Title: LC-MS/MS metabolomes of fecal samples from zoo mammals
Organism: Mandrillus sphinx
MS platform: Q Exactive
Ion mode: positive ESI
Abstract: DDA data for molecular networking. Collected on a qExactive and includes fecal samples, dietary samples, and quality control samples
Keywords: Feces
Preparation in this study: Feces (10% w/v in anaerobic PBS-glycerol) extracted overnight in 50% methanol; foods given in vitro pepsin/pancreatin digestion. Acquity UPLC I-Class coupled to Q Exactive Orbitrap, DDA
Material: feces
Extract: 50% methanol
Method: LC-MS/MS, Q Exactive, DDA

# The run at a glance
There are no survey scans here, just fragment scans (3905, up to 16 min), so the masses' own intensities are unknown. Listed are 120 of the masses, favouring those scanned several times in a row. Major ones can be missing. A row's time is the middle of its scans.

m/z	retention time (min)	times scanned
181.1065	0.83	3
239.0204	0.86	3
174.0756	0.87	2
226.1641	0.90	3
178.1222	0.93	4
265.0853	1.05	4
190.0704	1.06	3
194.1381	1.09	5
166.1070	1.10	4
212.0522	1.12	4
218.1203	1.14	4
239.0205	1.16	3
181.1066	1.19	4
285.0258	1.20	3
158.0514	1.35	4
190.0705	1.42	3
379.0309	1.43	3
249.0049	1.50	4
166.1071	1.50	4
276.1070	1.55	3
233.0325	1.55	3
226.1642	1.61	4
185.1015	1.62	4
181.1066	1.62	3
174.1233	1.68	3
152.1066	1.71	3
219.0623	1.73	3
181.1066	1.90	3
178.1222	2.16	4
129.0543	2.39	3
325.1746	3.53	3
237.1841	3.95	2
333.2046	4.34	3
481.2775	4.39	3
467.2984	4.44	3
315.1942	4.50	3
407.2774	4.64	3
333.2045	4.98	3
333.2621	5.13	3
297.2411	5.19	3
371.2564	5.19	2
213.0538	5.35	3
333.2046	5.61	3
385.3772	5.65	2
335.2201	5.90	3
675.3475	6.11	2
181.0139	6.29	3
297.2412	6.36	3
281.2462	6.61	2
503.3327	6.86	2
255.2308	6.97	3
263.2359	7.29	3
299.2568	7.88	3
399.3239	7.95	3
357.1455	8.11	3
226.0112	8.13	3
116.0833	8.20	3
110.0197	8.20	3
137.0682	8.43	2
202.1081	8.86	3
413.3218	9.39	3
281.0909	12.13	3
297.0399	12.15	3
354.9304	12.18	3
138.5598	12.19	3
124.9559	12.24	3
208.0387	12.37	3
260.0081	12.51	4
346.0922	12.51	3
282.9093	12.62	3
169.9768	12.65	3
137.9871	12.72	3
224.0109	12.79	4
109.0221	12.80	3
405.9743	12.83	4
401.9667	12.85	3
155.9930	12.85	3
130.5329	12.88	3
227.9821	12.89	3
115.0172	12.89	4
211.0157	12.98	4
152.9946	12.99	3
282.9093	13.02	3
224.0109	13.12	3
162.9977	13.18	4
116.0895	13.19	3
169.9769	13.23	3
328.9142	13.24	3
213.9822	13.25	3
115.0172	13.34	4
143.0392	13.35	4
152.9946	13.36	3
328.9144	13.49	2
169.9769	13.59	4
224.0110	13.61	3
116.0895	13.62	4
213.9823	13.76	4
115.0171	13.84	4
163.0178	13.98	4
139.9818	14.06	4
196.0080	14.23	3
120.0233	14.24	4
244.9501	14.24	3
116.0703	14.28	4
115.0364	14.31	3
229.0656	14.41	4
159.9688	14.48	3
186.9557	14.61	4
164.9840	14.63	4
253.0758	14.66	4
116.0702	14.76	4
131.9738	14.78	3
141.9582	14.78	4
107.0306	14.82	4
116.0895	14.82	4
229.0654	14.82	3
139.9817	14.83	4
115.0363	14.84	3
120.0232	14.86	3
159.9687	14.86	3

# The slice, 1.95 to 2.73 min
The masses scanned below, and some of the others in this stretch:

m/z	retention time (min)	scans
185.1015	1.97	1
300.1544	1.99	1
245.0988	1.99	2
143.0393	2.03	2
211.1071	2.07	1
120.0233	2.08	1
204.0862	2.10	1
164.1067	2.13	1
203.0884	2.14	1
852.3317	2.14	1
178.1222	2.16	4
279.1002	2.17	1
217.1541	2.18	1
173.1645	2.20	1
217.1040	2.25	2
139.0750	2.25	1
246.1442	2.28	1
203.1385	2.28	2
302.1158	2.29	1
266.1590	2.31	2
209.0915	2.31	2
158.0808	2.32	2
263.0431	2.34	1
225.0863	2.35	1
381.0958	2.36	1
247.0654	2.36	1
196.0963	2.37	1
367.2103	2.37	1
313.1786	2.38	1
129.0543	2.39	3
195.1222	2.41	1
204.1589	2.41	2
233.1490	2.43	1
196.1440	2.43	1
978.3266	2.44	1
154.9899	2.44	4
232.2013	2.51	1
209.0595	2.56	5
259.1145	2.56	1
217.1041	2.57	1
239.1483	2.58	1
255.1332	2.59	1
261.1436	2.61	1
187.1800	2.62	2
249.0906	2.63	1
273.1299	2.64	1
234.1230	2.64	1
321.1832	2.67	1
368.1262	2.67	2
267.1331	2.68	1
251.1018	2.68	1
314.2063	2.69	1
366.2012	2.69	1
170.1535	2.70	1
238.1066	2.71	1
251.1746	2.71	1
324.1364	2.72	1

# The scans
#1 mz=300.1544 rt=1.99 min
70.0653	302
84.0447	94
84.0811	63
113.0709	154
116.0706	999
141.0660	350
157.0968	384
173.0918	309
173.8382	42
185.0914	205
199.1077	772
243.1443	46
Likely formula C13H21N3O5 ([M+H]+, ion C13H22N3O5+). Class: Carboxylic acids and derivatives.
Assigned peaks: m/z 70.0653 C4H8N+ | m/z 84.0447 C4H6NO+ | m/z 84.0811 C5H10N+ | m/z 113.0709 C5H9N2O+ | m/z 116.0706 C5H10NO2+ | m/z 141.0660 C6H9N2O2+ | m/z 157.0968 C7H13N2O2+ | m/z 173.0918 C7H13N2O3+ | m/z 185.0914 C8H13N2O3+ | m/z 199.1077 C9H15N2O3+
Candidates, with the chance of each: Thr-Thr-Pro, CC(O)C(N)C(=O)NC(C(=O)N1CCCC1C(=O)O)C(C)O as [M+H-H2O]+ 0.15 | CC=C(N)C(=O)NC(C(=O)N1CCCC1C(=O)O)C(C)O as [M+H]+ (in silico) 0.04 | not listed 0.81

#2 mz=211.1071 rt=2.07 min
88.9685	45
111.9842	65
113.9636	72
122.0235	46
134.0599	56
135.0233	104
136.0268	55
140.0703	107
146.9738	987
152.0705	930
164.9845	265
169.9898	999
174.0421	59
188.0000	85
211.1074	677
Tentative composition C10H15N2O3+. The call may need more than this one scan. Much of the strong signal is not assigned to this ion.

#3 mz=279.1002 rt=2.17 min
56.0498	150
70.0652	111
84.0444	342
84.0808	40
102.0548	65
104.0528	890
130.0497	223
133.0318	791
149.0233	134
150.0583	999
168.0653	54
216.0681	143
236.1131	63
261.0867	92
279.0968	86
[M+H]+, C10H18N2O5S, CSCCC(N=C(O)CCC(N)C(=O)O)C(=O)O, gamma-Glutamylmethionine [level 2]. Class: Organic acids and derivatives / Carboxylic acids and derivatives.
Assigned peaks: m/z 56.0498 C3H6N+ | m/z 84.0444 C4H6NO+ | m/z 102.0548 C4H8NO2+ (*CCC(N)C(=O)O) | m/z 104.0528 C4H10NS+ | m/z 130.0497 C5H8NO3+ | m/z 133.0318 C5H9O2S+ (*C(CCSC)C(=O)O) | m/z 150.0583 C5H12NO2S+ | m/z 168.0653 C8H10NO3+ | m/z 216.0681 C9H14NO3S+ (CH5NO2 lost)

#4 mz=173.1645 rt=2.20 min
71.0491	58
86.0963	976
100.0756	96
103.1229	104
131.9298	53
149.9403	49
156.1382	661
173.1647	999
Likely formula C9H20N2O ([M+H]+, ion C9H21N2O+). Class: Carboximidic acids and derivatives.
Assigned peaks: m/z 71.0491 C4H7O+ | m/z 86.0963 C5H12N+ (C4H9NO lost) | m/z 100.0756 C5H10NO+ (C4H11N lost) | m/z 103.1229 C5H15N2+ (C4H6O lost) | m/z 156.1382 C9H18NO+ (NH3 lost) | m/z 173.1647 precursor
Candidates for C9H20N2O [M+H]+, with the chance of each: N-(5-aminopentyl)butanamide, CCCC(=O)NCCCCCN (in silico) 0.11 | N-(5-aminopentyl)-2-methylpropanamide, CC(C)C(=O)NCCCCCN 0.05 | not listed 0.84

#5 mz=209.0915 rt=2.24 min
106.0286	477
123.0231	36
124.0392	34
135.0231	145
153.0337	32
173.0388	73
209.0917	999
[M+H]+ of C10H12N2O3; best candidate, uncertain: Picamilon, O=C(O)CCCNC(=O)c1cccnc1.
Assigned peaks: m/z 106.0286 C6H4NO+ | m/z 124.0392 C6H6NO2+ (C4H7NO lost) | m/z 209.0917 precursor
Candidates for C10H12N2O3 [M+H]+, with the chance of each: Picamilon, O=C(O)CCCNC(=O)c1cccnc1 0.69 | not listed 0.31

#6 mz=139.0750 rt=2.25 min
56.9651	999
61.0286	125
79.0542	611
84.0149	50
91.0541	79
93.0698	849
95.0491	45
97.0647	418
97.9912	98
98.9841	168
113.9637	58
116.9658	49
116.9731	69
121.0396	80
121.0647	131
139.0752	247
Ion formula C8H11O2+; adduct and structure open.
Assigned peaks: m/z 61.0286 C2H5O2+ (C6H6 lost) | m/z 79.0542 C6H7+ (C2H4O2 lost) | m/z 91.0541 C7H7+ (CH4O2 lost) | m/z 93.0698 C7H9+ (CH2O2 lost) | m/z 95.0491 C6H7O+ (C2H4O lost) | m/z 97.0647 C6H9O+ (C2H2O lost) | m/z 121.0647 C8H9O+ (H2O lost) | m/z 139.0752 precursor

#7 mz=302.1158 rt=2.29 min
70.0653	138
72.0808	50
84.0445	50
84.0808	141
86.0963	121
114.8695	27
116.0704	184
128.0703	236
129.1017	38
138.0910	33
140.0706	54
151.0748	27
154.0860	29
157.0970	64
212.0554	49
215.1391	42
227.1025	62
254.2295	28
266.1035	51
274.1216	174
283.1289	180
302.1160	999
Tentative composition C12H20N3O4S+. Another ion of the same compound would help confirm this.
Assigned peaks: m/z 70.0653 C4H8N+ | m/z 72.0808 C4H10N+ | m/z 84.0445 C4H6NO+ | m/z 84.0808 C5H10N+ | m/z 86.0963 C5H12N+ | m/z 116.0704 C5H10NO2+ | m/z 128.0703 C6H10NO2+ | m/z 129.1017 C6H13N2O+ | m/z 138.0910 C8H12NO+ | m/z 140.0706 C7H10NO2+ | m/z 151.0748 C9H11O2+ | m/z 154.0860 C8H12NO2+ | m/z 157.0970 C7H13N2O2+ | m/z 215.1391 C10H19N2O3+ (C2HNOS lost) | m/z 227.1025 C10H15N2O4+ (C2H5NS lost) | m/z 274.1216 C11H20N3O3S+ (CO lost) | m/z 302.1160 precursor

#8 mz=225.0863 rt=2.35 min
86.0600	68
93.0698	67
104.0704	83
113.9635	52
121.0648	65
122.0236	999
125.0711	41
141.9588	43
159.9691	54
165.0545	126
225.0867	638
Likely formula C10H12N2O4 ([M+H]+, ion C10H13N2O4+).
Assigned peaks: m/z 86.0600 C4H8NO+ | m/z 93.0698 C7H9+ | m/z 104.0704 C4H10NO2+ | m/z 121.0648 C8H9O+ | m/z 122.0236 C6H4NO2+ | m/z 125.0711 C6H9N2O+ | m/z 165.0545 C9H9O3+ (CH4N2O lost) | m/z 225.0867 precursor

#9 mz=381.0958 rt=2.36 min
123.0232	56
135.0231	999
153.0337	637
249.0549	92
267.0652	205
No confident match or formula.

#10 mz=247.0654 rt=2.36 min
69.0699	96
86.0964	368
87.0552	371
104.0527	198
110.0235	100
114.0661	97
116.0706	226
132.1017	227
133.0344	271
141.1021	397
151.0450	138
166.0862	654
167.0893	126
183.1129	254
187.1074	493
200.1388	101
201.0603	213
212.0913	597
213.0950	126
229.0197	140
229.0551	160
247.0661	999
Mass differences fit H2O to 229.0551, CH2O2 to 201.0603. Low-mass fragments fit 114.0661 C4H8N3O+, 87.0552 C3H7N2O+, 69.0699 C5H9+.

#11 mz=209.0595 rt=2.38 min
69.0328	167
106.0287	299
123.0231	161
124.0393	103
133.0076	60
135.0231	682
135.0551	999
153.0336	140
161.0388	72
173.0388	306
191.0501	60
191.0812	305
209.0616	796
Probably not a sample metabolite as such: calcium adduct ion, CaC8H13N2O2+. This scan alone may not settle the call.

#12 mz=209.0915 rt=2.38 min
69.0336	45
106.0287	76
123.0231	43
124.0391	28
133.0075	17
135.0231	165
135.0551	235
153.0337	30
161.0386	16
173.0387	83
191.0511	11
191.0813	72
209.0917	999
[M+H]+ of C10H12N2O3; best candidate, uncertain: Picamilon, O=C(O)CCCNC(=O)c1cccnc1. This scan alone may not settle the call.
Assigned peaks: m/z 69.0336 C4H5O+ | m/z 106.0287 C6H4NO+ | m/z 124.0391 C6H6NO2+ (C4H7NO lost) | m/z 135.0551 C7H7N2O+ (C3H6O2 lost) | m/z 191.0813 C10H11N2O2+ (H2O lost) | m/z 209.0917 precursor
Candidates for C10H12N2O3 [M+H]+, with the chance of each: Picamilon, O=C(O)CCCNC(=O)c1cccnc1 0.65 | not listed 0.35

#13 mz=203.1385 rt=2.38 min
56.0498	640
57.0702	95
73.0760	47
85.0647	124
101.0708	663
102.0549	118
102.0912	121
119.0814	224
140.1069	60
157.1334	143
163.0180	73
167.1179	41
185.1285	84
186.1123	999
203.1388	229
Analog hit: Lys-C5:0 | CCCCC(=O)NC(CCCCN)C(=O)O | [M+H]+ | delta -28.0313 | -C2H4. Ion C9H19N2O3+, neutral C9H18N2O3. The scaffold is a hypothesis.
Assigned peaks: m/z 56.0498 C3H6N+ | m/z 57.0702 C4H9+ | m/z 73.0760 C3H9N2+ | m/z 85.0647 C5H9O+ | m/z 101.0708 C4H9N2O+ | m/z 102.0549 C4H8NO2+ | m/z 102.0912 C5H12NO+ | m/z 119.0814 C4H11N2O2+ (C5H8O lost) | m/z 140.1069 C8H14NO+ (CH5NO2 lost) | m/z 157.1334 C8H17N2O+ (CH2O2 lost) | m/z 167.1179 C9H15N2O+ (2 H2O lost) | m/z 185.1285 C9H17N2O2+ (H2O lost) | m/z 186.1123 C9H16NO3+ (NH3 lost) | m/z 203.1388 precursor

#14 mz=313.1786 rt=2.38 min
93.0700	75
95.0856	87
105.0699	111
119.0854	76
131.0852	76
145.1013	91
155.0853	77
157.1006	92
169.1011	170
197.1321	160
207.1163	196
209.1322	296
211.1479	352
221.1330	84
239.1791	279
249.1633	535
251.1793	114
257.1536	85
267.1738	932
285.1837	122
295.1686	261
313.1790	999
Ion formula C20H25O3+; adduct and structure open.
Assigned peaks: m/z 93.0700 C7H9+ | m/z 95.0856 C7H11+ | m/z 105.0699 C8H9+ | m/z 119.0854 C9H11+ | m/z 131.0852 C10H11+ | m/z 145.1013 C11H13+ | m/z 155.0853 C12H11+ | m/z 157.1006 C12H13+ | m/z 169.1011 C13H13+ | m/z 197.1321 C15H17+ | m/z 207.1163 C16H15+ | m/z 209.1322 C16H17+ | m/z 211.1479 C16H19+ | m/z 221.1330 C17H17+ (C3H8O3 lost) | m/z 239.1791 C18H23+ (C2H2O3 lost) | m/z 249.1633 C19H21+ (CH2O2 + H2O lost) | m/z 251.1793 C19H23+ (CH2O3 lost) | m/z 257.1536 C17H21O2+ (C3H4O lost) | m/z 267.1738 C19H23O+ (CH2O2 lost) | m/z 295.1686 C20H23O2+ (H2O lost) | m/z 313.1790 precursor

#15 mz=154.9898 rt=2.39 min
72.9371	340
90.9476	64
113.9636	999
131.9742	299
Reads as inorganic or metal-containing ion.

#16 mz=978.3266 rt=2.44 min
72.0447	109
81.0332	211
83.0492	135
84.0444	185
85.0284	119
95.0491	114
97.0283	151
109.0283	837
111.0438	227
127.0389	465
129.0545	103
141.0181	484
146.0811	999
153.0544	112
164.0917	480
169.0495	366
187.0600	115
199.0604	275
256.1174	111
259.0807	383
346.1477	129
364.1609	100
Low-mass fragments fit 169.0495 C8H9O4+, 164.0917 C6H14NO4+, 153.0544 C8H9O3+, 146.0811 C6H12NO3+, 141.0181 C6H5O4+, 129.0545 C6H9O3+, 127.0389 C6H7O3+, 111.0438 C6H7O2+, 109.0283 C6H5O2+, 97.0283 C5H5O2+, 95.0491 C6H7O+, 85.0284 C4H5O2+, 84.0444 C4H6NO+, 83.0492 C5H7O+, 81.0332 C5H5O+, 72.0447 C3H6NO+. Commonly read as 84.0444 (glutamate or glutamine fragment), though other structures fit.

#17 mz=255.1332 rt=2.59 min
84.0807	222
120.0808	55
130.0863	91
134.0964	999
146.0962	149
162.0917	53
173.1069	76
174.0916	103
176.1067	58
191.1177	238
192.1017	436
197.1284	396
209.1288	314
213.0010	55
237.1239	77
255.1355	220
Likely formula C12H18N2O4 ([M+H]+, ion C12H19N2O4+).
Assigned peaks: m/z 84.0807 C5H10N+ | m/z 120.0808 C8H10N+ | m/z 130.0863 C6H12NO2+ | m/z 134.0964 C9H12N+ | m/z 146.0962 C10H12N+ | m/z 162.0917 C10H12NO+ (C2H7NO3 lost) | m/z 173.1069 C11H13N2+ | m/z 174.0916 C11H12NO+ | m/z 176.1067 C11H14NO+ (CH5NO3 lost) | m/z 191.1177 C11H15N2O+ (CH2O2 + H2O lost) | m/z 192.1017 C11H14NO2+ (CH5NO2 lost) | m/z 197.1284 C10H17N2O2+ (C2H2O2 lost) | m/z 209.1288 C11H17N2O2+ (CH2O2 lost) | m/z 237.1239 C12H17N2O3+ (H2O lost) | m/z 255.1355 precursor
Candidates for C12H18N2O4 [M+H]+, with the chance of each: pyrraline, NC(CCCCn1c(C=O)ccc1CO)C(=O)O 0.09 | NC(CCCCn1cccc1C(=O)CO)C(=O)O (in silico) 0.05 | not listed 0.86

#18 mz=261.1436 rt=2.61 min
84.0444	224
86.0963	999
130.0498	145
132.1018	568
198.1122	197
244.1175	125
C11H20N2O5, seen as [M+H]+. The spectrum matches gamma-Glutamylleucine, CC(C)CC(N=C(O)CCC(N)C(=O)O)C(=O)O (MSI level 2). Stereochemistry is not determined.
Assigned peaks: m/z 84.0444 C4H6NO+ | m/z 86.0963 C5H12N+ | m/z 130.0498 C5H8NO3+ | m/z 132.1018 C6H14NO2+ | m/z 198.1122 C10H16NO3+ (CH5NO2 lost) | m/z 244.1175 C11H18NO5+ (NH3 lost)

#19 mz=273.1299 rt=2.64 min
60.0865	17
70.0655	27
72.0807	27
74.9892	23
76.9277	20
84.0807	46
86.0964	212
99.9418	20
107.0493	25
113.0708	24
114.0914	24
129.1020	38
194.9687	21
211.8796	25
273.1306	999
Low-mass fragments fit 107.0493 C7H7O+, 72.0807 C4H10N+, 70.0655 C4H8N+.

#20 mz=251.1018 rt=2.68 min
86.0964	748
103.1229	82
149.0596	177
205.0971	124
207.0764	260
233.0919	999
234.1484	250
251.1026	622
Ion formula C12H15N2O4+; adduct and structure open.
Assigned peaks: m/z 149.0596 C9H9O2+ | m/z 205.0971 C11H13N2O2+ (CH2O2 lost) | m/z 207.0764 C10H11N2O3+ (C2H4O lost) | m/z 233.0919 C12H13N2O3+ (H2O lost) | m/z 251.1026 precursor

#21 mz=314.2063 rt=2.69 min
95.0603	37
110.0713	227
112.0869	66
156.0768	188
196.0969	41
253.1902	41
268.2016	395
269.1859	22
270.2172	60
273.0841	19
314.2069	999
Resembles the [M+H]+ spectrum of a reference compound (CCCCCCCC(C)NC(Cc1cnc[nH]1)C(=O)O, m/z 282.2176); the precursor differs by +O2. Likely C15H27N3O4, observed as [M+H]+. Reads as two more oxygens. The scaffold is a hypothesis.
Assigned peaks: m/z 95.0603 C5H7N2+ | m/z 110.0713 C5H8N3+ | m/z 112.0869 C5H10N3+ | m/z 156.0768 C6H10N3O2+ | m/z 268.2016 C14H26N3O2+ (CH2O2 lost) | m/z 270.2172 C14H28N3O2+ (CO2 lost) | m/z 314.2069 precursor

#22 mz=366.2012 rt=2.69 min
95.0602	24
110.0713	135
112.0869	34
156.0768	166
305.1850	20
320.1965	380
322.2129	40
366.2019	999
Ion formula C18H28N3O5+; adduct and structure open. Class: Carboxylic acids and derivatives.
Assigned peaks: m/z 95.0602 C5H7N2+ | m/z 110.0713 C5H8N3+ | m/z 112.0869 C5H10N3+ | m/z 156.0768 C6H10N3O2+ | m/z 305.1850 C17H25N2O3+ (CH3NO2 lost) | m/z 320.1965 C17H26N3O3+ (CH2O2 lost) | m/z 322.2129 C17H28N3O3+ (CO2 lost) | m/z 366.2019 precursor

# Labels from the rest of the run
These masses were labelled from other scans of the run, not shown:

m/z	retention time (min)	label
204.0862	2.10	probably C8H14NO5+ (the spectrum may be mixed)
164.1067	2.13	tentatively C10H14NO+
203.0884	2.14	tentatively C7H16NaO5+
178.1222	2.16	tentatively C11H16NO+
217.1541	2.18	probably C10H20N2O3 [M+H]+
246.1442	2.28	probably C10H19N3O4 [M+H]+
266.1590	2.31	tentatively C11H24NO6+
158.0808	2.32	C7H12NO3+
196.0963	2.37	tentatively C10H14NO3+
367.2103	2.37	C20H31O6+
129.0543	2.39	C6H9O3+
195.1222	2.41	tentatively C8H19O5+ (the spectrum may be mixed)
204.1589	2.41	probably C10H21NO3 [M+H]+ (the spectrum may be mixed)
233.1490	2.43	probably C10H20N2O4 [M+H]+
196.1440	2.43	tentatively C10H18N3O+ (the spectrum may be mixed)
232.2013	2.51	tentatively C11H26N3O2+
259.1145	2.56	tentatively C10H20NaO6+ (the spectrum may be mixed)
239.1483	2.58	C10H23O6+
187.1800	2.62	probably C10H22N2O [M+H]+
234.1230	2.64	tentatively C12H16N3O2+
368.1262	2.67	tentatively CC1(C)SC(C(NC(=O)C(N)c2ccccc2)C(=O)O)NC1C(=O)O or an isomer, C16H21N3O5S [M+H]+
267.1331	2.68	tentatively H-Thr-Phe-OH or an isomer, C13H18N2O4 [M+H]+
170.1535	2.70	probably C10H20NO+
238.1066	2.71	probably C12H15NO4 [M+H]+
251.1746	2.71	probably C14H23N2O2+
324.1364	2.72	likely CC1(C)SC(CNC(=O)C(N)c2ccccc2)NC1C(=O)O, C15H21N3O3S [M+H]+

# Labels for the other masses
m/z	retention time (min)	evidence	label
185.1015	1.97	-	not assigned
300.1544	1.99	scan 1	probably C13H21N3O5 [M+H]+
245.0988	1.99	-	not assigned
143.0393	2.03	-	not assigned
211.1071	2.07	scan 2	tentatively C10H15N2O3+ (the spectrum may be mixed)
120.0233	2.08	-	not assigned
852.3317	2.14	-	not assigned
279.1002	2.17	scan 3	putatively gamma-Glutamylmethionine, C10H18N2O5S [M+H]+
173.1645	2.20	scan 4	probably C9H20N2O [M+H]+
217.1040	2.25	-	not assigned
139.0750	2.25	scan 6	C8H11O2+
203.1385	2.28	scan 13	probably C9H18N2O3 [M+H]+
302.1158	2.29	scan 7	tentatively C12H20N3O4S+
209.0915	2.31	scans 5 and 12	tentatively Picamilon, C10H12N2O3 [M+H]+
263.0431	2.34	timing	probably [M+K]+ of the molecule that gives 225.0863 (C10H12N2O4)
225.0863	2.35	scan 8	probably C10H12N2O4 [M+H]+
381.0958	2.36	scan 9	not assigned
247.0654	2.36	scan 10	not assigned
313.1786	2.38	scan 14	C20H25O3+
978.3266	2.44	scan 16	not assigned
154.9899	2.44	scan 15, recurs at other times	probably an inorganic or metal-containing ion (perhaps background, or a peak's tail)
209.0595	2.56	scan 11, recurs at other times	probably a calcium adduct ion (perhaps background, or a peak's tail)
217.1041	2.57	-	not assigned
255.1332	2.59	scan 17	probably C12H18N2O4 [M+H]+
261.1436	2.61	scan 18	putatively gamma-Glutamylleucine or an isomer, C11H20N2O5 [M+H]+
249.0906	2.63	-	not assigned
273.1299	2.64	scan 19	not assigned
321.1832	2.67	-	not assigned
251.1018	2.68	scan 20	C12H15N2O4+
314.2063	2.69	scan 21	probably C15H27N3O4 [M+H]+
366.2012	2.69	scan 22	C18H28N3O5+

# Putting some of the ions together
- At 2.35 min, 2 masses probably come from one molecule, C10H12N2O4: 225.0863 [M+H]+ and 263.0431 [M+K]+.